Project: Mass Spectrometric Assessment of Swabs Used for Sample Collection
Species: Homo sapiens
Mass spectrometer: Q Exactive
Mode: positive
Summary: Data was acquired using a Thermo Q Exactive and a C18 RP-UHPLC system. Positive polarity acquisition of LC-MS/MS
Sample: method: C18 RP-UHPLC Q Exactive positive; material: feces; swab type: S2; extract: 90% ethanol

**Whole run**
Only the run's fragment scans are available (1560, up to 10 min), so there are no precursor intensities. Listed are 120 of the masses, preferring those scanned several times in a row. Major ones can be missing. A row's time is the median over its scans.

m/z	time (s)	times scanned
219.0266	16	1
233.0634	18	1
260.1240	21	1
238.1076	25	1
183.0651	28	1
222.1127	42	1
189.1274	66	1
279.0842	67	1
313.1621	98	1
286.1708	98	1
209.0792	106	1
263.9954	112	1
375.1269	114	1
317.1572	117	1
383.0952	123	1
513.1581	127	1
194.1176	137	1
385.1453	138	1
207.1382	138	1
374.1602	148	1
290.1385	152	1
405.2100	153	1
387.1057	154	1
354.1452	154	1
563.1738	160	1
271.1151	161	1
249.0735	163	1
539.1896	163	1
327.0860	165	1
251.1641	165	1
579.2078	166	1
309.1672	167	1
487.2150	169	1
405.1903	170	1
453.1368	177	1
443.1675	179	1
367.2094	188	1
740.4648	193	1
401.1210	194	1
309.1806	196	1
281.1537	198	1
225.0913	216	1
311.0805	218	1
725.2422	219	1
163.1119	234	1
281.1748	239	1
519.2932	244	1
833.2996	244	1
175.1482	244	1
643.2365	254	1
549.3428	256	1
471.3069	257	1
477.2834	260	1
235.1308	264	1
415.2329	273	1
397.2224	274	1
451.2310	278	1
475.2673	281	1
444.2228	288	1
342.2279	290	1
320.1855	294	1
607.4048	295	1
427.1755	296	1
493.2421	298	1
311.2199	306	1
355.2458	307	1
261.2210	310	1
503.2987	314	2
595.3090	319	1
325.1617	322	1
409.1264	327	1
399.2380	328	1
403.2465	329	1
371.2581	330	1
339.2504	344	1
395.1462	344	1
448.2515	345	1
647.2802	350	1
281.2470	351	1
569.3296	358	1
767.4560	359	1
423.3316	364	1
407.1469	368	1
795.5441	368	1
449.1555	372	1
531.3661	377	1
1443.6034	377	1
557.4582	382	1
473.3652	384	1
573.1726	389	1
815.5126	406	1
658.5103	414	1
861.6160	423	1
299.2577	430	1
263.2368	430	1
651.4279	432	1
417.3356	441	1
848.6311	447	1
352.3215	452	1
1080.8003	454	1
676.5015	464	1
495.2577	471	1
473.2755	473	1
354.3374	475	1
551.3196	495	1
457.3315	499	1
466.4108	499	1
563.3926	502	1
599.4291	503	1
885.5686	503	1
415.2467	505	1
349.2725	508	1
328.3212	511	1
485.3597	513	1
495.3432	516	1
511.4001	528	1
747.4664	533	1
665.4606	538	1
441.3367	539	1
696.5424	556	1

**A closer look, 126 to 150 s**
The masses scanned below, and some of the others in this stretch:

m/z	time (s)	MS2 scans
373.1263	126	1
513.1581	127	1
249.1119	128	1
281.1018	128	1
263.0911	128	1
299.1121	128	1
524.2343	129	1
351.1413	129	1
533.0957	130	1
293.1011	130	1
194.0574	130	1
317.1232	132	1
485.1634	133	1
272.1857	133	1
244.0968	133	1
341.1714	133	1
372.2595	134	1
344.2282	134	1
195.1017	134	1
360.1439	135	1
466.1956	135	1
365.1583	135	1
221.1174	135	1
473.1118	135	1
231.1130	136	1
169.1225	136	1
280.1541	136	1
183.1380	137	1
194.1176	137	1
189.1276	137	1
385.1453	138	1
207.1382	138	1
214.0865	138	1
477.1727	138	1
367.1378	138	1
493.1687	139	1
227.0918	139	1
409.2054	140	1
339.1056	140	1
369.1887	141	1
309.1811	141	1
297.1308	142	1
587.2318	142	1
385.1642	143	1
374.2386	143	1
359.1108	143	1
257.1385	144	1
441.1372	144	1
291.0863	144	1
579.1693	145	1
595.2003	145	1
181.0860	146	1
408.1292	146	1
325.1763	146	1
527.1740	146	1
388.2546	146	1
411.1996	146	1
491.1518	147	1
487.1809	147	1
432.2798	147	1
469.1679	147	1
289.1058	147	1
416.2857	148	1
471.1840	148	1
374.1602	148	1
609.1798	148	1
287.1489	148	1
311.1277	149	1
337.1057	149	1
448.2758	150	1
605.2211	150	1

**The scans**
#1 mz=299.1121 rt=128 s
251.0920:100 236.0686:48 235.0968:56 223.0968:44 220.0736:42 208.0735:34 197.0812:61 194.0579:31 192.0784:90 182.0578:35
Composition C14H19O7+; not identified further. (p = 0.99).
Assigned peaks:
251.0920: C13H15O5+ loss of CH4O2
236.0686: C12H12O5+•
235.0968: C13H15O4+ loss of CH2O2 + H2O
223.0968: C12H15O4+ loss of C2H4O3
220.0736: C12H12O4+•
208.0735: C11H12O4+•
197.0812: C10H13O4+
194.0579: C10H10O4+•
192.0784: C11H12O3+•
182.0578: C9H10O4+•

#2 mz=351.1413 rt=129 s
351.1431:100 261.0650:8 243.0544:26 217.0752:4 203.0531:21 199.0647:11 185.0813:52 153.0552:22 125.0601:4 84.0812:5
[M+Na]+ of C16H24O7; a weak lead is CC(O)CCc1ccc(OC2OC(CO)C(O)C(O)C2O)cc1 or something close to it. Another ion of the same compound would help confirm this. (p = 0.64).
Assigned peaks:
351.1431: C16H24NaO7+ (precursor)
203.0531: C6H12NaO6+
185.0813: C9H13O4+
153.0552: C8H9O3+
125.0601: C7H9O2+

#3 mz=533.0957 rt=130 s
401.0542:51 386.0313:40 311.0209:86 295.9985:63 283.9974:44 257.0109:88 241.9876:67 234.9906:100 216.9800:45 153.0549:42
Precursor loses C5H8O4 to 401.0542. Low-mass fragments fit 153.0549 C8H9O3+.

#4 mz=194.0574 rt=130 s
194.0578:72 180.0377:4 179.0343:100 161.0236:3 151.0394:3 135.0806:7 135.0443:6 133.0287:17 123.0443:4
Probably not a sample metabolite as such: calcium adduct ion, CaC4H14N2O4+. (p = 0.63)

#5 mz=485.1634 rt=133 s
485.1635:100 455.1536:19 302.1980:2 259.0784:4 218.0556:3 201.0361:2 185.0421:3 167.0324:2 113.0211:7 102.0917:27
Precursor loses CH2O to 455.1536. Low-mass fragments fit 102.0917 C5H12NO+.

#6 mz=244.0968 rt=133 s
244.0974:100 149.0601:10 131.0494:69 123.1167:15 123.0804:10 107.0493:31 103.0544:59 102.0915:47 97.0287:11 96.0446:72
[M]+ of C14H14NO3; best candidate, uncertain: 2-(3-hydroxypyridin-1-ium-1-yl)-3-phenylpropanoate, O=C(O)C(Cc1ccccc1)[n+]1cccc(O)c1. (p = 0.61).
Assigned peaks:
244.0974: C14H14NO3+ (precursor)
149.0601: C9H9O2+ loss of C5H5NO
131.0494: C9H7O+
123.0804: C8H11O+
107.0493: C7H7O+
103.0544: C8H7+
97.0287: C5H5O2+
96.0446: C5H6NO+
Ranked candidates for C14H14NO3 [M]+:
2-(3-hydroxypyridin-1-ium-1-yl)-3-phenylpropanoate, O=C(O)C(Cc1ccccc1)[n+]1cccc(O)c1 0.61
not listed 0.39

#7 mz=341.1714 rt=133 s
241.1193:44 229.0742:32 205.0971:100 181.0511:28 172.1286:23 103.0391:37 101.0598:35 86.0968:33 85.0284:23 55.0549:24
Low-mass fragments fit 103.0391 C4H7O3+, 101.0598 C5H9O2+, 86.0968 C5H12N+, 85.0284 C4H5O2+, 55.0549 C4H7+. Tentative formulas, best first: C16H25N2O6+, score 0.17.

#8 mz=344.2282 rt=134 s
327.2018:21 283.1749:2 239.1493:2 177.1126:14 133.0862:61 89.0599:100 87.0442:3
[M+NH4]+ of C14H30O8: heptaethylene glycol, OCCOCCOCCOCCOCCOCCOCCO. (p = 0.96). Likely class: Organooxygen compounds.
Assigned peaks:
327.2018: C14H31O8+ loss of NH3
177.1126: C8H17O4+ (piece *CCOCCOCCOCCO)
133.0862: C6H13O3+ (piece *CCOCCOCCO)
89.0599: C4H9O2+ (piece *CCOCCO)
Ranked candidates for C14H30O8 [M+NH4]+:
heptaethylene glycol, OCCOCCOCCOCCOCCOCCOCCO 0.96
not listed 0.04

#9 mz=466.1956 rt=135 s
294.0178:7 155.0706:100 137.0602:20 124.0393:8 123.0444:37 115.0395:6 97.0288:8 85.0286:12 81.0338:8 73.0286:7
Low-mass fragments fit 155.0706 C8H11O3+, 123.0444 C7H7O2+, 115.0395 C5H7O3+, 97.0288 C5H5O2+, 85.0286 C4H5O2+, 81.0338 C5H5O+, 73.0286 C3H5O2+.

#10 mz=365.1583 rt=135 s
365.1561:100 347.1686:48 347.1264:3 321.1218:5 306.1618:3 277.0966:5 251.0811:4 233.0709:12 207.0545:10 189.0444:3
Comes out with scan 8, and the two masses fit one molecule, C14H30O8, as [M+NH4]+ there and [M+K]+ here. So this ion is probably C14H30KO8+.

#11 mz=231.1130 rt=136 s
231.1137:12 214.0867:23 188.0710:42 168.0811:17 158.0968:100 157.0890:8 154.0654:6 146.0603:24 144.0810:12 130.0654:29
Neutral formula C13H14N2O2 ([M+H]+); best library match Tetrahydroharman-3-carboxylic acid, SMILES CC1NC(C(=O)O)Cc2c1[nH]c1ccccc21.
Assigned peaks:
231.1137: C13H15N2O2+ (precursor)
214.0867: C13H12NO2+ loss of NH3
188.0710: C11H10NO2+ loss of C2H5N
168.0811: C12H10N+ loss of CH5NO2
158.0968: C11H12N+ loss of C2H3NO2
154.0654: C11H8N+ loss of C2H7NO2
146.0603: C9H8NO+ loss of C4H7NO
144.0810: C10H10N+ loss of C3H5NO2
130.0654: C9H8N+ indolylmethyl (quinolinium)

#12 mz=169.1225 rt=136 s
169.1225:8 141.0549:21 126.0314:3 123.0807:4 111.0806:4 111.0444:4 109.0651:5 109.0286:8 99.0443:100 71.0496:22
Ion C10H17O2+, likely [M+H]+ of C10H16O2; structure open. (p = 0.86).
Assigned peaks:
169.1225: C10H17O2+ (precursor)
109.0651: C7H9O+ loss of C3H8O
99.0443: C5H7O2+ loss of C5H10
71.0496: C4H7O+ loss of C6H10O

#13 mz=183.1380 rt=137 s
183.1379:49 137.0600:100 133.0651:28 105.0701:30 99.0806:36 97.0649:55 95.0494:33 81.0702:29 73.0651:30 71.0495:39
Ion C11H19O2+, likely [M+H]+ of C11H18O2; structure open. (p = 0.81).
Assigned peaks:
183.1379: C11H19O2+ (precursor)
105.0701: C8H9+
99.0806: C6H11O+ loss of C5H8O
97.0649: C6H9O+ loss of C5H10O
95.0494: C6H7O+ loss of C5H12O
81.0702: C6H9+
73.0651: C4H9O+
71.0495: C4H7O+

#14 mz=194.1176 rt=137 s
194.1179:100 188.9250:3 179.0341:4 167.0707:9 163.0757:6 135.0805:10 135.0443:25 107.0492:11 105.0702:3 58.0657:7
Ion C11H16NO2+, likely [M+H]+ of C11H15NO2; structure open. (p = 0.85).
Assigned peaks:
194.1179: C11H16NO2+ (precursor)
163.0757: C10H11O2+ loss of CH5N
135.0805: C9H11O+ loss of C2H5NO
135.0443: C8H7O2+ loss of C3H9N
107.0492: C7H7O+ loss of C4H9NO
105.0702: C8H9+ loss of C3H7NO2
58.0657: C3H8N+
Ranked candidates for C11H15NO2 [M+H]+:
3,4-Methylenedioxy-N-methylamphetamine (MDMA), CNC(C)Cc1ccc2c(c1)OCO2 0.16
not listed 0.84

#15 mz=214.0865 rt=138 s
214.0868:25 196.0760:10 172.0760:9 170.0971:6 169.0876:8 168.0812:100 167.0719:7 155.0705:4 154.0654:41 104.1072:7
Elutes with scan 11, and together they fit one molecule, C13H14N2O2, as [M+H]+ there and [M+H-NH3]+ here. So this ion is probably C13H12NO2+.
Assigned peaks:
214.0868: C13H12NO2+ (precursor)
196.0760: C13H10NO+ loss of H2O
172.0760: C11H10NO+ loss of C2H2O
170.0971: C12H12N+ loss of CO2
168.0812: C12H10N+ loss of CH2O2
154.0654: C11H8N+ loss of C2H4O2

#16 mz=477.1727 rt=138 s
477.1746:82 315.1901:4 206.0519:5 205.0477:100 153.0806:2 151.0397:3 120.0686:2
Ion formula probably C22H30NaO10+. (p = 0.52).
Assigned peaks:
477.1746: C22H30NaO10+ (precursor)
205.0477: C9H10NaO4+

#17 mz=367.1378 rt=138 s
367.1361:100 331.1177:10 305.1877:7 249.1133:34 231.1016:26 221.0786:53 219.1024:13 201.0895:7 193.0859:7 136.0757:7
Precursor loses 2 H2O to 331.1177.

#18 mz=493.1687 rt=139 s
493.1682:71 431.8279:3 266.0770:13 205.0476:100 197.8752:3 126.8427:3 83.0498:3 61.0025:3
Ion C22H30NaO11+, likely [M+Na]+ of C22H30O11; structure open. A better scan would help confirm this. (p = 0.89).
Assigned peaks:
493.1682: C22H30NaO11+ (precursor)
266.0770: C11H15NaO6+•
205.0476: C9H10NaO4+
Ranked candidates for C22H30O11 [M+Na]+:
COc1cc(C(O)C(CO)Oc2c(OC)cc(C(O)C(O)CO)cc2OC)cc(OC)c1O (in silico) 0.15
not listed 0.85

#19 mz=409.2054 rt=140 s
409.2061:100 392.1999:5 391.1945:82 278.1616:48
Precursor loses H2O to 391.1945. Tentative formulas, best first: C17H30N4NaO6+, score 0.46.

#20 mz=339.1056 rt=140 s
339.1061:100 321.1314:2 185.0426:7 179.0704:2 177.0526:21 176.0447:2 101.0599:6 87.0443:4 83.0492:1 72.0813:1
Ion C14H20NaO8+, likely [M+Na]+ of C14H20O8; structure open. Another ion of the same compound would help confirm this. (p = 0.79).
Assigned peaks:
339.1061: C14H20NaO8+ (precursor)
185.0426: C6H10NaO5+
179.0704: C10H11O3+
177.0526: C8H10NaO3+
101.0599: C5H9O2+
87.0443: C4H7O2+
83.0492: C5H7O+

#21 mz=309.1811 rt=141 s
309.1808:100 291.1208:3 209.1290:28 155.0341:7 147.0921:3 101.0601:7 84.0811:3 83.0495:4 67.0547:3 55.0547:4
Ion formula probably C16H25N2O4+. (p = 0.58).
Assigned peaks:
309.1808: C16H25N2O4+ (precursor)
209.1290: C11H17N2O2+
155.0341: C7H7O4+
147.0921: C9H11N2+
101.0601: C5H9O2+
84.0811: C5H10N+
83.0495: C5H7O+
67.0547: C5H7+
55.0547: C4H7+

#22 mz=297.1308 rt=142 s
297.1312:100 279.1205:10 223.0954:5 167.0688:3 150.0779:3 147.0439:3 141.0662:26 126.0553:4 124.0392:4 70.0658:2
Composition C13H22NaO6+; not identified further. A better scan would help confirm this.

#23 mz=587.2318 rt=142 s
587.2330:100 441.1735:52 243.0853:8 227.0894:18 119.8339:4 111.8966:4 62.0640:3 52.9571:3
Ion C25H40NaO14+, likely [M+Na]+ of C25H40O14; structure open. (p = 0.96).
Assigned peaks:
587.2330: C25H40NaO14+ (precursor)
441.1735: C19H30NaO10+
243.0853: C9H16NaO6+
227.0894: C9H16NaO5+

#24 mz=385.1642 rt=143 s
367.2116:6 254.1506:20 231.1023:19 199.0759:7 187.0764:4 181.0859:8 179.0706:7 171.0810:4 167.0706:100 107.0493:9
Ion C22H25O6+, likely [M+H]+ of C22H24O6; structure open. (p = 0.74).
Assigned peaks:
231.1023: C14H15O3+
199.0759: C13H11O2+
181.0859: C10H13O3+
179.0706: C10H11O3+
171.0810: C12H11O+
167.0706: C9H11O3+
107.0493: C7H7O+

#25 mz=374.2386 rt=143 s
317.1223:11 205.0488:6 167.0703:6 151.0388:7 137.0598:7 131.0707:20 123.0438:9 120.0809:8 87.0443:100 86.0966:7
Ion C15H36NO9+, likely [M+NH4]+ of C15H32O9; structure open. (p = 0.87). Likely class: Organooxygen compounds. A better scan would help confirm this.
Assigned peaks:
167.0703: C9H11O3+
151.0388: C8H7O3+
137.0598: C8H9O2+
131.0707: C6H11O3+
123.0438: C7H7O2+
87.0443: C4H7O2+
Ranked candidates for C15H32O9 [M+NH4]+:
OCCOCCOCCOCCOCCOCCOCC(O)CO 0.13
not listed 0.87

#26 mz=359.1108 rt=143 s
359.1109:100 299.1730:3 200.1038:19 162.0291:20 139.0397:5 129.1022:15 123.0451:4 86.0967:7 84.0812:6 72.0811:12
Low-mass fragments fit 139.0397 C7H7O3+, 86.0967 C5H12N+, 84.0812 C5H10N+, 72.0811 C4H10N+.

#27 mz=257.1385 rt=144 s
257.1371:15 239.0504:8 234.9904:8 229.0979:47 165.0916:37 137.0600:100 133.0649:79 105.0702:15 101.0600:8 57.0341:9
[M+H]+ of C13H20O5; best candidate, uncertain: 2-[4-(3-Hydroxypropyl)-2-methoxyphenoxy]-1,3-propanediol, COc1cc(CCCO)ccc1OC(CO)CO. (p = 0.61).
Assigned peaks:
257.1371: C13H21O5+ (precursor)
165.0916: C10H13O2+ loss of C3H8O3
137.0600: C8H9O2+
133.0649: C9H9O+
105.0702: C8H9+
101.0600: C5H9O2+
57.0341: C3H5O+
Ranked candidates for C13H20O5 [M+H]+:
2-[4-(3-Hydroxypropyl)-2-methoxyphenoxy]-1,3-propanediol, COc1cc(CCCO)ccc1OC(CO)CO 0.61
not listed 0.39

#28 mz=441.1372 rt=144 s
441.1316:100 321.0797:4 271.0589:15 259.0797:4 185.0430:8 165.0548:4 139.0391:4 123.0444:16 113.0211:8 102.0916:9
Low-mass fragments fit 139.0391 C7H7O3+, 123.0444 C7H7O2+, 102.0916 C5H12NO+.

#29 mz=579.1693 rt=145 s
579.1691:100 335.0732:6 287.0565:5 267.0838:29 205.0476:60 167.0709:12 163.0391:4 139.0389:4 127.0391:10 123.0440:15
Ion C25H32NaO14+, likely [M+Na]+ of C25H32O14; structure open. (p = 0.83).
Assigned peaks:
579.1691: C25H32NaO14+ (precursor)
335.0732: C14H16NaO8+
287.0565: C15H11O6+
267.0838: C11H16NaO6+
205.0476: C9H10NaO4+
167.0709: C9H11O3+
163.0391: C9H7O3+
139.0389: C7H7O3+
127.0391: C6H7O3+
123.0440: C7H7O2+
Ranked candidates for C25H32O14 [M+Na]+:
COc1cc(C(=O)OCC2OC(Oc3c(OC)cc(C(O)C(O)CO)cc3OC)C(O)C(O)C2O)ccc1O (in silico) 0.13
not listed 0.87

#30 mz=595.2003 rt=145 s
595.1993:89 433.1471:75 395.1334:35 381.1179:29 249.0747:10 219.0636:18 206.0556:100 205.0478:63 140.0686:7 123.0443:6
Ion C26H36NaO14+, likely [M+Na]+ of C26H36O14; structure open. (p = 0.98).
Assigned peaks:
595.1993: C26H36NaO14+ (precursor)
433.1471: C20H26NaO9+
249.0747: C11H14NaO5+
219.0636: C10H12NaO4+
206.0556: C9H11NaO4+•
205.0478: C9H10NaO4+
123.0443: C7H7O2+
Ranked candidates for C26H36O14 [M+Na]+:
COc1cc(CO)cc(OC)c1OC(CO)C(O)c1cc(OC)c(OC2OC(CO)C(O)C(O)C2O)c(OC)c1 (in silico) 0.20
not listed 0.80

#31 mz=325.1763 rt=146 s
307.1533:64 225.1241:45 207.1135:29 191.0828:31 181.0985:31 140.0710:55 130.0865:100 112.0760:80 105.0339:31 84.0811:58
Ion formula probably C16H25N2O5+. (p = 0.56).
Assigned peaks:
225.1241: C11H17N2O3+
207.1135: C11H15N2O2+
191.0828: C10H11N2O2+
140.0710: C7H10NO2+
130.0865: C6H12NO2+
112.0760: C6H10NO+
105.0339: C7H5O+
84.0811: C5H10N+

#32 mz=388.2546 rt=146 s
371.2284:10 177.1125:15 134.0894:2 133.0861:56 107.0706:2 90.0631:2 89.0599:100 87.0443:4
[M+NH4]+ of C16H34O9, probably Octaethylene glycol, OCCOCCOCCOCCOCCOCCOCCOCCO. (p = 0.80).
Assigned peaks:
371.2284: C16H35O9+ loss of NH3
177.1125: C8H17O4+ (piece *CCOCCOCCOCCO)
133.0861: C6H13O3+ (piece *CCOCCOCCO)
89.0599: C4H9O2+ (piece *CCOCCO)
Ranked candidates for C16H34O9 [M+NH4]+:
Octaethylene glycol, OCCOCCOCCOCCOCCOCCOCCOCCO 0.80
not listed 0.20

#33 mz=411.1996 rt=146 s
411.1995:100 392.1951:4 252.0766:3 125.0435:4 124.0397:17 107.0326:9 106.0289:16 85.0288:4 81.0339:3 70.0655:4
Low-mass fragments fit 124.0397 C6H6NO2+, 85.0288 C4H5O2+, 81.0339 C5H5O+, 70.0655 C4H8N+.

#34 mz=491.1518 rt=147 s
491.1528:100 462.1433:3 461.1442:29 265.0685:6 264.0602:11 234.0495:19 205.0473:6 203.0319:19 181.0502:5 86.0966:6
Low-mass fragments fit 86.0966 C5H12N+.

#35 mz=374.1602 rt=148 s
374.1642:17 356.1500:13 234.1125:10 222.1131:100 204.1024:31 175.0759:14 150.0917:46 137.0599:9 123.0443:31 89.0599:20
Ion C20H24NO6+, likely [M+H]+ of C20H23NO6; structure open. (p = 0.95). Likely class: Flavonoids.
Assigned peaks:
374.1642: C20H24NO6+ (precursor)
356.1500: C20H22NO5+ loss of H2O
234.1125: C13H16NO3+
222.1131: C12H16NO3+
204.1024: C12H14NO2+
175.0759: C11H11O2+
150.0917: C9H12NO+
137.0599: C8H9O2+
123.0443: C7H7O2+
89.0599: C4H9O2+
Ranked candidates for C20H23NO6 [M+H]+:
Oc1ccc(C2Oc3cc(O)c(C4CCCCN4)c(O)c3CC2O)cc1O (in silico) 0.08
Oc1ccc(C2Oc3c(c(O)cc(O)c3C3CCCCN3)CC2O)cc1O (in silico) 0.04
not listed 0.88

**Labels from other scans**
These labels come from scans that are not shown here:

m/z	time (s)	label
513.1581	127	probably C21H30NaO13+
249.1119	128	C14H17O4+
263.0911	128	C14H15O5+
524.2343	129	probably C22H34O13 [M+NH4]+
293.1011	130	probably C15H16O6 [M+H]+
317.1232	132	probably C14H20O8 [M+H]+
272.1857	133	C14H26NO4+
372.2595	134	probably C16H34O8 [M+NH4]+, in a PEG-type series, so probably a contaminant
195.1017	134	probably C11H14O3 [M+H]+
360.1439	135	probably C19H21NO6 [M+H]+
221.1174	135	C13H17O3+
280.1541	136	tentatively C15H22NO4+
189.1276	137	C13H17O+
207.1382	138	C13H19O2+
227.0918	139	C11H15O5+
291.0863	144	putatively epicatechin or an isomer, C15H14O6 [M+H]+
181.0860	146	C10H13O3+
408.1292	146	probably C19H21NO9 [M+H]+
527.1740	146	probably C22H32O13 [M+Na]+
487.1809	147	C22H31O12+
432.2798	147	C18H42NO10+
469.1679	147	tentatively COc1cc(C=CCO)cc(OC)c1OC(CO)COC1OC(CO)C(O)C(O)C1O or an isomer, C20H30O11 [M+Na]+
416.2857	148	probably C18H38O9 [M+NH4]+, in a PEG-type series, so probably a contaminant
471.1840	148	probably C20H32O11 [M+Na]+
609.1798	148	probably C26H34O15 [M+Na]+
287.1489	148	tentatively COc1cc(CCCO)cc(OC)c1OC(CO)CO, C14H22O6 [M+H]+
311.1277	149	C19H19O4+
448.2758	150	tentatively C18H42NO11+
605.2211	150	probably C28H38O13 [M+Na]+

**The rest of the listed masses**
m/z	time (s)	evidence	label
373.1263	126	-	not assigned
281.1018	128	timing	probably [M+H-2H2O]+ of the molecule that gives 317.1232 (C14H20O8)
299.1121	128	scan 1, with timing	probably [M+H-H2O]+ of the molecule that gives 317.1232 (C14H20O8)
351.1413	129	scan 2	tentatively CC(O)CCc1ccc(OC2OC(CO)C(O)C(O)C2O)cc1 or an isomer, C16H24O7 [M+Na]+
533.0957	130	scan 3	not assigned
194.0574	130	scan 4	probably a calcium adduct ion
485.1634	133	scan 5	not assigned
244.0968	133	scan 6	tentatively 2-(3-hydroxypyridin-1-ium-1-yl)-3-phenylpropanoate, C14H14NO3 [M]+
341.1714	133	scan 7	not assigned
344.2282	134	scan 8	heptaethylene glycol, C14H30O8 [M+NH4]+, usually a lab contaminant
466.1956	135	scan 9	not assigned
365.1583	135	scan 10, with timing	probably [M+K]+ of the molecule that gives 344.2282 (heptaethylene glycol), usually a lab contaminant
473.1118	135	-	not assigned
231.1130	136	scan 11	putatively Tetrahydroharman-3-carboxylic acid, C13H14N2O2 [M+H]+
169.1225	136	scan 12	probably C10H16O2 [M+H]+
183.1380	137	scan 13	probably C11H18O2 [M+H]+
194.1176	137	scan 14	probably C11H15NO2 [M+H]+
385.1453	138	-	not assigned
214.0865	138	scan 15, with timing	probably [M+H-NH3]+ of the molecule that gives 231.1130 (putatively Tetrahydroharman-3-carboxylic acid)
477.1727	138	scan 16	tentatively C22H30NaO10+
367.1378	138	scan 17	not assigned
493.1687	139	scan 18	probably C22H30O11 [M+Na]+
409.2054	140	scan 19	not assigned
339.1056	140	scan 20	probably C14H20O8 [M+Na]+
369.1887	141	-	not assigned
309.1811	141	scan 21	tentatively C16H25N2O4+
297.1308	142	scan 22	probably C13H22NaO6+
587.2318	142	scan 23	probably C25H40O14 [M+Na]+
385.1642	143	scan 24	probably C22H24O6 [M+H]+
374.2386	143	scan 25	probably C15H32O9 [M+NH4]+
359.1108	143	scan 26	not assigned
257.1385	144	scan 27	tentatively 2-[4-(3-Hydroxypropyl)-2-methoxyphenoxy]-1,3-propanediol, C13H20O5 [M+H]+
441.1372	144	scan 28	not assigned
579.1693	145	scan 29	probably C25H32O14 [M+Na]+
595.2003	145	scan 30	probably C26H36O14 [M+Na]+
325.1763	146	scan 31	tentatively C16H25N2O5+
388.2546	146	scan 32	likely Octaethylene glycol, C16H34O9 [M+NH4]+, usually a lab contaminant
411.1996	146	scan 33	not assigned
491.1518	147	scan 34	not assigned
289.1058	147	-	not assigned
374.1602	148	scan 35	probably C20H23NO6 [M+H]+
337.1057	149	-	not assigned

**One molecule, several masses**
- At 132 s, 3 masses probably come from one molecule, C14H20O8: 317.1232 [M+H]+, 299.1121 [M+H-H2O]+ and 281.1018 [M+H-2H2O]+.
- At 134 s, 2 masses probably come from one molecule, heptaethylene glycol (C14H30O8), usually a lab contaminant: 344.2282 [M+NH4]+ and 365.1583 [M+K]+.
- At 136 s, 2 masses probably come from one molecule, putatively Tetrahydroharman-3-carboxylic acid (C13H14N2O2): 231.1130 [M+H]+ and 214.0865 [M+H-NH3]+.